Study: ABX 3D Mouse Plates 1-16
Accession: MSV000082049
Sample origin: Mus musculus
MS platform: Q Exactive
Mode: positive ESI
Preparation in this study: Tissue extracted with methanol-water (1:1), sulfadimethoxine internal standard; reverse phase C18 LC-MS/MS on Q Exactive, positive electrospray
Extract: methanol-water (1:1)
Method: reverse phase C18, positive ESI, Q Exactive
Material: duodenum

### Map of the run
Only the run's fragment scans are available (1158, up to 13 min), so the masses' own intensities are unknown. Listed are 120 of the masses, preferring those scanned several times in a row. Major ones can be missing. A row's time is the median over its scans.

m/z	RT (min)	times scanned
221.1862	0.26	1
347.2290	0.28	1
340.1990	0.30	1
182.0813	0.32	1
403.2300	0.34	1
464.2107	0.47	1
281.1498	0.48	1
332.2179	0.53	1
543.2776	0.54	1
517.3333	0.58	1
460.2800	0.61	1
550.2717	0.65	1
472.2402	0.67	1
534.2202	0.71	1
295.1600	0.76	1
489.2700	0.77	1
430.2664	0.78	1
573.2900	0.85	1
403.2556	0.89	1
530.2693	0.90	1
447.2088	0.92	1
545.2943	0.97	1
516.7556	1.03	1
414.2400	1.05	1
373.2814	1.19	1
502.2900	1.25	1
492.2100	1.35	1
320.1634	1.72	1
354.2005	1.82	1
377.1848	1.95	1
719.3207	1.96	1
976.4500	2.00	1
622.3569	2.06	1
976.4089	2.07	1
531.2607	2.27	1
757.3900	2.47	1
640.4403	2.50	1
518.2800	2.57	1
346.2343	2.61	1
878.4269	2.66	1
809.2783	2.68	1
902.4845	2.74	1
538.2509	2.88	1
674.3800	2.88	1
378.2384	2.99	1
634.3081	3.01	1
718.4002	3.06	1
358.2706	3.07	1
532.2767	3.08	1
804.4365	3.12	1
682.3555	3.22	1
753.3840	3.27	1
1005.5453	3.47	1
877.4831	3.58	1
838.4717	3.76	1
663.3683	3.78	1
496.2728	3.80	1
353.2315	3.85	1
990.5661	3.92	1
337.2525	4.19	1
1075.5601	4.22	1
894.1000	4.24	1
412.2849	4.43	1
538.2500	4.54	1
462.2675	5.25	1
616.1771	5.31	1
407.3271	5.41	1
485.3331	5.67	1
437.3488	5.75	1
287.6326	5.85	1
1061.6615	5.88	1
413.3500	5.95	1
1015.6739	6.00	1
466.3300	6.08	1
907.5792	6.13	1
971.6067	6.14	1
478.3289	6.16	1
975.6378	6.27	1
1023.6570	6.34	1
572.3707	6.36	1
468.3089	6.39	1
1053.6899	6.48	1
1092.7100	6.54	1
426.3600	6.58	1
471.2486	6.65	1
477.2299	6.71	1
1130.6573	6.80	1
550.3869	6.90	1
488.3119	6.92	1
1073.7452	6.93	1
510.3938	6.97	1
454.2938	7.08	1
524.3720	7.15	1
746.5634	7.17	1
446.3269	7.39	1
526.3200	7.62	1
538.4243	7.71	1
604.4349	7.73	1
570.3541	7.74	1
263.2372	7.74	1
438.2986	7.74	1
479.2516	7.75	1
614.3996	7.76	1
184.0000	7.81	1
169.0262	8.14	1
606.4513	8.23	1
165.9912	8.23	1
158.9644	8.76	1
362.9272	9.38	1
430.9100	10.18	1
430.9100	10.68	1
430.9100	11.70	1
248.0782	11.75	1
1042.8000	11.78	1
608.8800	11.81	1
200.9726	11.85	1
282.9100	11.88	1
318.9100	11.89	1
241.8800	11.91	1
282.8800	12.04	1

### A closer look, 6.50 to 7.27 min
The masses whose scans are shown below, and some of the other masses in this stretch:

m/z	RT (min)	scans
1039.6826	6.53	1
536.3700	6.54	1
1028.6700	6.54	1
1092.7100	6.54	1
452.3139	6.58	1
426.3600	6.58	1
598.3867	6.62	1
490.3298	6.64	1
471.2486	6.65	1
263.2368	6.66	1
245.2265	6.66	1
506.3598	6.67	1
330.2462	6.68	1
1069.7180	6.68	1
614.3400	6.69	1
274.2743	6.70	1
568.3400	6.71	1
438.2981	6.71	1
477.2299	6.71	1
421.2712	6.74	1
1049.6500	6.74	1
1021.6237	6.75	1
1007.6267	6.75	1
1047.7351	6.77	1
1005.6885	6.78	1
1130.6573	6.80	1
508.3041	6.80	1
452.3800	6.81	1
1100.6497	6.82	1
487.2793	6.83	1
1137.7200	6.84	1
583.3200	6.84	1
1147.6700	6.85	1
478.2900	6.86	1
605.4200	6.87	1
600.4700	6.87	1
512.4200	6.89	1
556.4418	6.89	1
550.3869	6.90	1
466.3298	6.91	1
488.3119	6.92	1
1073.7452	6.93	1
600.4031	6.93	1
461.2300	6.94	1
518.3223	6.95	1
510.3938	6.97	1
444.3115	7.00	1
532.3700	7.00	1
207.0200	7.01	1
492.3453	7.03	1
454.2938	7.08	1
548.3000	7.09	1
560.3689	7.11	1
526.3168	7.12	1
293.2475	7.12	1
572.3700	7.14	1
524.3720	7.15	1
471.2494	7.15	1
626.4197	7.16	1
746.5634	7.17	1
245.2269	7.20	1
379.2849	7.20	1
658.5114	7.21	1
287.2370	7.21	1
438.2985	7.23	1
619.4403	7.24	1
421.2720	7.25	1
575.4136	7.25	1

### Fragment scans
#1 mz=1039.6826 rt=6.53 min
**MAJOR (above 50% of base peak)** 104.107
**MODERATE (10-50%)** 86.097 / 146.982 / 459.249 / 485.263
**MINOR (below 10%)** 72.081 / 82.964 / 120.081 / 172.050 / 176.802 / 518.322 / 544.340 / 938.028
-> Low-mass fragments fit 104.107 C5H14NO+, 86.097 C5H12N+. Often a marker: 104.107 (choline), 86.097 (leucine or isoleucine immonium); isomers are possible.

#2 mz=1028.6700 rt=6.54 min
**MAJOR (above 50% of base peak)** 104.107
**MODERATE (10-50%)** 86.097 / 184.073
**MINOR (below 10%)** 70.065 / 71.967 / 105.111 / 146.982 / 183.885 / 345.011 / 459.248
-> Tentatively the lipid LPC 17:2 (C25H48NO7P, [2M+NH4]+). This ion alone may not settle the call.
Assigned peaks:
70.065 C4H8N+
86.097 C5H12N+
104.107 C5H14NO+
184.073 C5H15NO4P+

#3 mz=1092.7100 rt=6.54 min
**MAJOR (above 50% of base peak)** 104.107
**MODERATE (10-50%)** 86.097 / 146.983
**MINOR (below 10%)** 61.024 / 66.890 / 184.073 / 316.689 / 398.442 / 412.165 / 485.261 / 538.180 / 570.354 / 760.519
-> Low-mass fragments fit 104.107 C5H14NO+, 86.097 C5H12N+. Often a marker: 104.107 (choline); isomers are possible.

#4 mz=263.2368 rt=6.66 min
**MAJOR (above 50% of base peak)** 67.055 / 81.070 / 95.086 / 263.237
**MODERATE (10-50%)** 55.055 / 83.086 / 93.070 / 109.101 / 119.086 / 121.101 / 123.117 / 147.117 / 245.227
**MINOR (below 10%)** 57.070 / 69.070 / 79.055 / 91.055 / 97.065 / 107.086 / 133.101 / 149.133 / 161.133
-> The ion is C18H31O+. Class: Fatty Acyls.
Assigned peaks:
55.055 C4H7+
57.070 C4H9+
67.055 C5H7+ loss of C13H24O
69.070 C5H9+ loss of C13H22O
79.055 C6H7+ loss of C12H24O
81.070 C6H9+ loss of C12H22O
83.086 C6H11+ loss of C12H20O
91.055 C7H7+ loss of C11H24O
93.070 C7H9+ loss of C11H22O
95.086 C7H11+ loss of C11H20O
97.065 C6H9O+ loss of C12H22
107.086 C8H11+ loss of C10H20O
109.101 C8H13+ loss of C10H18O
119.086 C9H11+ loss of C9H20O
121.101 C9H13+ loss of C9H18O
123.117 C9H15+ loss of C9H16O
133.101 C10H13+ loss of C8H18O
147.117 C11H15+ loss of C7H16O
149.133 C11H17+ loss of C7H14O
161.133 C12H17+ loss of C6H14O
245.227 C18H29+ loss of H2O
263.237 C18H31O+ (precursor)

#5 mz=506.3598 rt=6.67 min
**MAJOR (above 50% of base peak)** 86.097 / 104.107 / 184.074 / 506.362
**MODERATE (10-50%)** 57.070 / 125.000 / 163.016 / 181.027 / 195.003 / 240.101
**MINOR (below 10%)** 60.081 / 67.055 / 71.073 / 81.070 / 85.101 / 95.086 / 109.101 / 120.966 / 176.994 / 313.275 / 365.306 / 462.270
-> Likely formula C26H52NO6P ([M+H]+, ion C26H53NO6P+). Class: Glycerophospholipids.
Assigned peaks:
57.070 C4H9+
60.081 C3H10N+
67.055 C5H7+
86.097 C5H12N+
95.086 C7H11+
104.107 C5H14NO+
125.000 C2H6O4P+
163.016 C5H8O4P+
181.027 C5H10O5P+
184.074 C5H15NO4P+
240.101 C8H19NO5P+
313.275 C19H37O3+ loss of C7H16NO3P
365.306 C23H41O3+
506.362 C26H53NO6P+ (precursor)

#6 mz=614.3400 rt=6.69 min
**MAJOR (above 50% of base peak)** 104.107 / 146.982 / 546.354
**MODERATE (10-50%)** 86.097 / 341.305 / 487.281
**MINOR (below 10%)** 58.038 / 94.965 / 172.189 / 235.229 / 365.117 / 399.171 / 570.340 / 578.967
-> Low-mass fragments fit 104.107 C5H14NO+, 86.097 C5H12N+. Often a marker: 104.107 (choline), 86.097 (leucine or isoleucine immonium); isomers are possible.

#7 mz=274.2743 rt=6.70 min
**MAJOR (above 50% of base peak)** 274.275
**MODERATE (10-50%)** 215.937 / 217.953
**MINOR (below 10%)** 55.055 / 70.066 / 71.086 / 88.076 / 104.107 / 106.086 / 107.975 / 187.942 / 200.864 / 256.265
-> The ion is C16H36NO2+.

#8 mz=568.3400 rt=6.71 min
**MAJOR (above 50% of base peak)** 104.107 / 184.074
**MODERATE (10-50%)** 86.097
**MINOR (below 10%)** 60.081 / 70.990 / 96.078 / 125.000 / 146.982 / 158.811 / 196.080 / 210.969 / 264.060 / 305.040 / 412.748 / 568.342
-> Tentatively the lipid LPC 22:6 (C30H50NO7P, [M+H]+).
Assigned peaks:
60.081 C3H10N+
86.097 C5H12N+
104.107 C5H14NO+
184.074 C5H15NO4P+
568.342 C30H51NO7P+ (precursor)

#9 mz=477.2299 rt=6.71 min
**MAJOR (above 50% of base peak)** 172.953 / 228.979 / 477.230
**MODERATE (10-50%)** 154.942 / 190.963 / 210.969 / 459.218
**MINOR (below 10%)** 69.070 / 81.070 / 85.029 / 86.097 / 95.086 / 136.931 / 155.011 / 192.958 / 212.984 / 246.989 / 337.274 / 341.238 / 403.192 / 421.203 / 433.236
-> Neutral losses: H2O to 459.218. Low-mass fragments fit 95.086 C7H11+, 85.029 C4H5O2+, 81.070 C6H9+.

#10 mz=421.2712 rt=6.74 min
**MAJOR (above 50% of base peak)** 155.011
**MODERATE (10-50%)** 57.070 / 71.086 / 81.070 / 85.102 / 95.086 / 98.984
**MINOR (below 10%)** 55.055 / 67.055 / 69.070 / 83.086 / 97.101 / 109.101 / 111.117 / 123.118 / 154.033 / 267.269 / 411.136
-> Tentative composition C21H42O6P+. Class: Glycerophospholipids.
Assigned peaks:
57.070 C4H9+
67.055 C5H7+
71.086 C5H11+
81.070 C6H9+
83.086 C6H11+
85.102 C6H13+
95.086 C7H11+
97.101 C7H13+
98.984 H4O4P+
109.101 C8H13+
155.011 C3H8O5P+
Structure candidates for C21H41O6P [M+H]+, most likely first:
CPA(18:0/0:0), CCCCCCCCCCCCCCCCCC(=O)OCC1COP(=O)(O)O1, p=0.41
other, p=0.59

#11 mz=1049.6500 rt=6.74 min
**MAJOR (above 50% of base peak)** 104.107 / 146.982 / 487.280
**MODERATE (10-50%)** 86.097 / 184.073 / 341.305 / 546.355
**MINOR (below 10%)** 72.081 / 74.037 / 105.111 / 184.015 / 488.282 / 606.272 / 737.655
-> Low-mass fragments fit 104.107 C5H14NO+, 86.097 C5H12N+. Often a marker: 104.107 (choline); isomers are possible.

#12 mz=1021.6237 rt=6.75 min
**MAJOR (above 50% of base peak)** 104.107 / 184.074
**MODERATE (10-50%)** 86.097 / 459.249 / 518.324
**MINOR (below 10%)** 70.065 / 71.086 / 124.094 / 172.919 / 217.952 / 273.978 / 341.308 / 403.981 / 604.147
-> Low-mass fragments fit 104.107 C5H14NO+, 86.097 C5H12N+. Often a marker: 104.107 (choline); isomers are possible.

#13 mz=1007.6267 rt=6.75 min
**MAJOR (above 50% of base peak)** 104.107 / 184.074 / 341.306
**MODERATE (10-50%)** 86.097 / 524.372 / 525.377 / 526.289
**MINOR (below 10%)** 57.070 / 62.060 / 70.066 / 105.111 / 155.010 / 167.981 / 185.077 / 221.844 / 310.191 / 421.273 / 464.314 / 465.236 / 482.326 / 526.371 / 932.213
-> Low-mass fragments fit 104.107 C5H14NO+, 86.097 C5H12N+, 70.066 C4H8N+, 62.060 C2H8NO+, 57.070 C4H9+. Often a marker: 104.107 (choline); isomers are possible.

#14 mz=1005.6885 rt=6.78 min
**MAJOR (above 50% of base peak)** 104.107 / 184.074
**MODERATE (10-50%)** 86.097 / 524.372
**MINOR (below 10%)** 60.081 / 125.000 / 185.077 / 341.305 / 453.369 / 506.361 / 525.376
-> Low-mass fragments fit 104.107 C5H14NO+, 86.097 C5H12N+. Often a marker: 104.107 (choline); isomers are possible.

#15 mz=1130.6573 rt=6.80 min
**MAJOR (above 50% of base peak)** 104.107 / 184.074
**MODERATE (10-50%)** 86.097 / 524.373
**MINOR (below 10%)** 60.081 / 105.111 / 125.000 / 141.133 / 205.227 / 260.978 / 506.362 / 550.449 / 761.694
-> Low-mass fragments fit 104.107 C5H14NO+, 86.097 C5H12N+. Often a marker: 104.107 (choline); isomers are possible.

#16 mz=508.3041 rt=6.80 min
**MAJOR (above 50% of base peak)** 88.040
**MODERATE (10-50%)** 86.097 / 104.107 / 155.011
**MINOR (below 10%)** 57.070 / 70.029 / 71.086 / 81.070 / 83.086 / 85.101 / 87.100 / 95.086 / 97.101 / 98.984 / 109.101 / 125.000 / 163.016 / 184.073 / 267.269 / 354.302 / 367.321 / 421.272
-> Tentative composition C24H47NO8P+. Class: Glycerophospholipids.
Assigned peaks:
57.070 C4H9+
71.086 C5H11+
86.097 C5H12N+
88.040 C3H6NO2+
95.086 C7H11+
98.984 H4O4P+
104.107 C5H14NO+
125.000 C2H6O4P+
155.011 C3H8O5P+
184.073 C5H15NO4P+
367.321 C23H43O3+ loss of CH4NO5P
421.272 C21H42O6P+ loss of C3H5NO2

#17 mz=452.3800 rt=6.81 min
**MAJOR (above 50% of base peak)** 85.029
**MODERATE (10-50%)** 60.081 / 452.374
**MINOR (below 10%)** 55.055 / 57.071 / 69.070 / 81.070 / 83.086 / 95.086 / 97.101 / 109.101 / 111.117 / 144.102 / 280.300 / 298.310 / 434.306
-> Low-mass fragments fit 85.029 C4H5O2+, 83.086 C6H11+, 69.070 C5H9+, 60.081 C3H10N+. Often a marker: 85.029 (the acylcarnitine marker); isomers are possible.

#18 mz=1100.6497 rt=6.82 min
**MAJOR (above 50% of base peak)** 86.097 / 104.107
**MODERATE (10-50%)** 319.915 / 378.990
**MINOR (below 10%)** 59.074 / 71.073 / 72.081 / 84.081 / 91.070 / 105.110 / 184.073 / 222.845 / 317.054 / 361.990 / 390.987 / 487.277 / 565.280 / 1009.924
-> Low-mass fragments fit 104.107 C5H14NO+, 86.097 C5H12N+. Often a marker: 104.107 (choline); isomers are possible.

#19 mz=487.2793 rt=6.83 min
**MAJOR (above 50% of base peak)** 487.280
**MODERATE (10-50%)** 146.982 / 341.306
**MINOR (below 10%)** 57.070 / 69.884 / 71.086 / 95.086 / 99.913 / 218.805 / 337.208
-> Likely formula C23H45O7P ([M+Na]+, ion C23H45NaO7P+). Class: Glycerophospholipids.
Assigned peaks:
57.070 C4H9+
71.086 C5H11+
95.086 C7H11+
146.982 C2H5NaO4P+
341.306 C21H41O3+ loss of C2H4NaO4P
487.280 C23H45NaO7P+ (precursor)
Structure candidates for C23H45O7P [M+Na]+, most likely first:
CCCCCCCCCCCCCCCCCC(=O)OCC(O)COP1(=O)OCCO1 (in silico), p=0.19
other, p=0.81

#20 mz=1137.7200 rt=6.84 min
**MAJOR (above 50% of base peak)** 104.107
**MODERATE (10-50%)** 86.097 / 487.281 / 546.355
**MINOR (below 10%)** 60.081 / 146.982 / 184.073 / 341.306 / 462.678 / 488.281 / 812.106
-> Low-mass fragments fit 104.107 C5H14NO+, 86.097 C5H12N+. Often a marker: 104.107 (choline); isomers are possible.

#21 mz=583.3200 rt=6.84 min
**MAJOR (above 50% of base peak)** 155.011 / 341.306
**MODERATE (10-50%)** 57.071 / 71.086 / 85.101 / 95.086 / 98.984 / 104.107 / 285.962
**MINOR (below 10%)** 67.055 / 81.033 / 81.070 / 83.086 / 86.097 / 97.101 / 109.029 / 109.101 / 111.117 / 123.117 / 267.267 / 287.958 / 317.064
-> Low-mass fragments fit 104.107 C5H14NO+, 97.101 C7H13+, 95.086 C7H11+, 86.097 C5H12N+, 85.101 C6H13+, 83.086 C6H11+, 81.070 C6H9+, 71.086 C5H11+, 57.071 C4H9+. Often a marker: 104.107 (choline); isomers are possible.

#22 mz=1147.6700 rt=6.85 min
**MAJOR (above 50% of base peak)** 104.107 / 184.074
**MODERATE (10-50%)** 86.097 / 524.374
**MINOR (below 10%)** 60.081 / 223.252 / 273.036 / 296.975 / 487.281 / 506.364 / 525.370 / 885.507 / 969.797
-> Low-mass fragments fit 104.107 C5H14NO+, 86.097 C5H12N+. Often a marker: 104.107 (choline); isomers are possible.

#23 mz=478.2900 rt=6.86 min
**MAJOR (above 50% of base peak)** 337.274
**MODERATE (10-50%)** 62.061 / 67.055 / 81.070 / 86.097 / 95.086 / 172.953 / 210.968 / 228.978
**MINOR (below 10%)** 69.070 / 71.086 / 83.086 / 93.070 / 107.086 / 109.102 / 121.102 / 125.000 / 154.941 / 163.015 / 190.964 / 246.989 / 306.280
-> Likely formula C23H44NO7P ([M+H]+, ion C23H45NO7P+). Class: Glycerophospholipids.
Assigned peaks:
62.061 C2H8NO+
67.055 C5H7+
69.070 C5H9+
71.086 C5H11+
81.070 C6H9+
83.086 C6H11+
86.097 C5H12N+
93.070 C7H9+
95.086 C7H11+
107.086 C8H11+
109.102 C8H13+
121.102 C9H13+
125.000 C2H6O4P+
163.015 C5H8O4P+
306.280 C20H36NO+ loss of C3H9O6P
337.274 C21H37O3+ loss of C2H8NO4P

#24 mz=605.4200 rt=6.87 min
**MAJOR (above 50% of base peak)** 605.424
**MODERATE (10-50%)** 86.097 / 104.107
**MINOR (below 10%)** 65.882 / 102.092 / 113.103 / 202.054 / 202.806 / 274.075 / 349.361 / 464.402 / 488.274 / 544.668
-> Tentative composition C35H58N4NaOS+. This scan alone may not settle the call.
Assigned peaks:
86.097 C5H12N+
102.092 C5H12NO+
104.107 C5H14NO+
202.054 C9H11N2NaS+•
605.424 C35H58N4NaOS+ (precursor)

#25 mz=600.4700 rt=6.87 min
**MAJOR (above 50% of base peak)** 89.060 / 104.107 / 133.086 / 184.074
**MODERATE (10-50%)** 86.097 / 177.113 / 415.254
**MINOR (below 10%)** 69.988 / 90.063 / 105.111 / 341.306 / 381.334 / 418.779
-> Low-mass fragments fit 133.086 C6H13O3+, 104.107 C5H14NO+, 89.060 C4H9O2+, 86.097 C5H12N+. Often a marker: 133.086 (polyethylene glycol unit), 104.107 (choline), 89.060 (polyethylene glycol unit); isomers are possible.

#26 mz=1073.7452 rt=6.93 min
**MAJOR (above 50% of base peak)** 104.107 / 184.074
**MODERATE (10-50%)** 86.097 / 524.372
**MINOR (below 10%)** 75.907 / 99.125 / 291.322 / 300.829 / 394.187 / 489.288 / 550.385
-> Low-mass fragments fit 104.107 C5H14NO+, 86.097 C5H12N+. Often a marker: 104.107 (choline); isomers are possible.

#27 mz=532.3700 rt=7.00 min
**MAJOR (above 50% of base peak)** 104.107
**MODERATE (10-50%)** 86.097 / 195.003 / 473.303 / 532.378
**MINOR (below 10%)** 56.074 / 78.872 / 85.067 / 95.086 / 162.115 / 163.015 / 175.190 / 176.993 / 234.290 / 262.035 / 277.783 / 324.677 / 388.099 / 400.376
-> Low-mass fragments fit 104.107 C5H14NO+, 95.086 C7H11+, 86.097 C5H12N+. Often a marker: 104.107 (choline), 86.097 (leucine or isoleucine immonium); isomers are possible.

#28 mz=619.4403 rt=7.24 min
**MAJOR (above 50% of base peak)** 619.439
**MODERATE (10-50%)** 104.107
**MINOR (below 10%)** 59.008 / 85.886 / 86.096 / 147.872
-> Low-mass fragments fit 104.107 C5H14NO+, 86.096 C5H12N+. Often a marker: 104.107 (choline), 86.096 (leucine or isoleucine immonium); isomers are possible.

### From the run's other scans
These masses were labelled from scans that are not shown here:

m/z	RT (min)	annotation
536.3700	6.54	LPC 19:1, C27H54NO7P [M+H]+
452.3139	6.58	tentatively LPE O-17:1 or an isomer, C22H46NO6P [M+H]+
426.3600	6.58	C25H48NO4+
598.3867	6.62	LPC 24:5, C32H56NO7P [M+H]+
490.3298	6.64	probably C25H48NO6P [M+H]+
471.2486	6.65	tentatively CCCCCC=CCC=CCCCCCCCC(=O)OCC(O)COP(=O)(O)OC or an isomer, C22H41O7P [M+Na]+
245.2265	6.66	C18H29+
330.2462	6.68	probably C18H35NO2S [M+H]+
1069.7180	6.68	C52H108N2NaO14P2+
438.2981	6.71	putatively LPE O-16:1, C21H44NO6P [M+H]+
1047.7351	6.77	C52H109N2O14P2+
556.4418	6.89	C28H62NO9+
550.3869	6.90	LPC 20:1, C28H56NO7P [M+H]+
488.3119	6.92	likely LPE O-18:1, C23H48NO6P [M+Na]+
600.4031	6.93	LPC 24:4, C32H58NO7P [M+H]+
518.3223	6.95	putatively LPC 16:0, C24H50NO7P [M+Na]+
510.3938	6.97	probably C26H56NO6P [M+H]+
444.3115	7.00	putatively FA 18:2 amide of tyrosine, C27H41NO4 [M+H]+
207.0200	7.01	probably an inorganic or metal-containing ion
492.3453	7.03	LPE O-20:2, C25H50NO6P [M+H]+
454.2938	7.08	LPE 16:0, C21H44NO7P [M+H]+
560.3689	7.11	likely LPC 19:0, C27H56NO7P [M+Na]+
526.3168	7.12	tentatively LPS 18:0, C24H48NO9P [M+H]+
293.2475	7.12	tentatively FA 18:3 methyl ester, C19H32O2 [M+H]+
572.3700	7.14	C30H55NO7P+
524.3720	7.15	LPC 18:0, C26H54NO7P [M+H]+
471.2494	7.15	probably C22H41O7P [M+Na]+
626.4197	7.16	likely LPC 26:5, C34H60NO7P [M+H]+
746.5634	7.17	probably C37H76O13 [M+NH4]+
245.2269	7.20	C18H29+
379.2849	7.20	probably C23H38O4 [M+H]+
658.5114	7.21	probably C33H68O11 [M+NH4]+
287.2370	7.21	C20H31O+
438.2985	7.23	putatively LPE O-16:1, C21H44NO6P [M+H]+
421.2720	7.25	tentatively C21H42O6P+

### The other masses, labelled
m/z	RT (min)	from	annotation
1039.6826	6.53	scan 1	no label
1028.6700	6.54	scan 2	tentatively LPC 17:2, C25H48NO7P [2M+NH4]+
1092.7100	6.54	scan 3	no label
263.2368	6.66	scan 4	C18H31O+
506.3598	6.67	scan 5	probably C26H52NO6P [M+H]+
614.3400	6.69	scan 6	no label
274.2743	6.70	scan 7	probably C16H36NO2+
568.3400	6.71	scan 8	tentatively LPC 22:6, C30H50NO7P [M+H]+
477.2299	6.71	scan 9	no label
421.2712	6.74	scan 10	tentatively C21H42O6P+
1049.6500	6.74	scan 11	no label
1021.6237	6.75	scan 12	no label
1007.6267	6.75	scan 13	no label
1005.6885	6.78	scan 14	no label
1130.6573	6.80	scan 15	no label
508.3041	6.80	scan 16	tentatively C24H47NO8P+
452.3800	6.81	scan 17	no label
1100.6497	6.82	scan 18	no label
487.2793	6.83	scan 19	probably C23H45O7P [M+Na]+
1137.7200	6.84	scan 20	no label
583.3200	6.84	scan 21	no label
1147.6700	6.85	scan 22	no label
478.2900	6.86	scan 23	probably C23H44NO7P [M+H]+
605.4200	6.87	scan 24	tentatively C35H58N4NaOS+
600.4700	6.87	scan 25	no label
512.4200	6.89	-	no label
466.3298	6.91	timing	probably [M+H]+ of the molecule that gives 488.3119 (likely LPE O-18:1)
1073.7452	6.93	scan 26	no label
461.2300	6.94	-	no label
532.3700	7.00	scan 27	no label
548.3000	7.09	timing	probably [M+Na]+ of the molecule that gives 526.3168 (tentatively LPS 18:0)
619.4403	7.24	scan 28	no label
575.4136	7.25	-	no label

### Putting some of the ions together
- At 6.92 min, 2 masses probably come from one molecule, likely LPE O-18:1 (C23H48NO6P): 488.3119 [M+Na]+ and 466.3298 [M+H]+.
- At 7.12 min, 2 masses probably come from one molecule, tentatively LPS 18:0 (C24H48NO9P): 526.3168 [M+H]+ and 548.3000 [M+Na]+.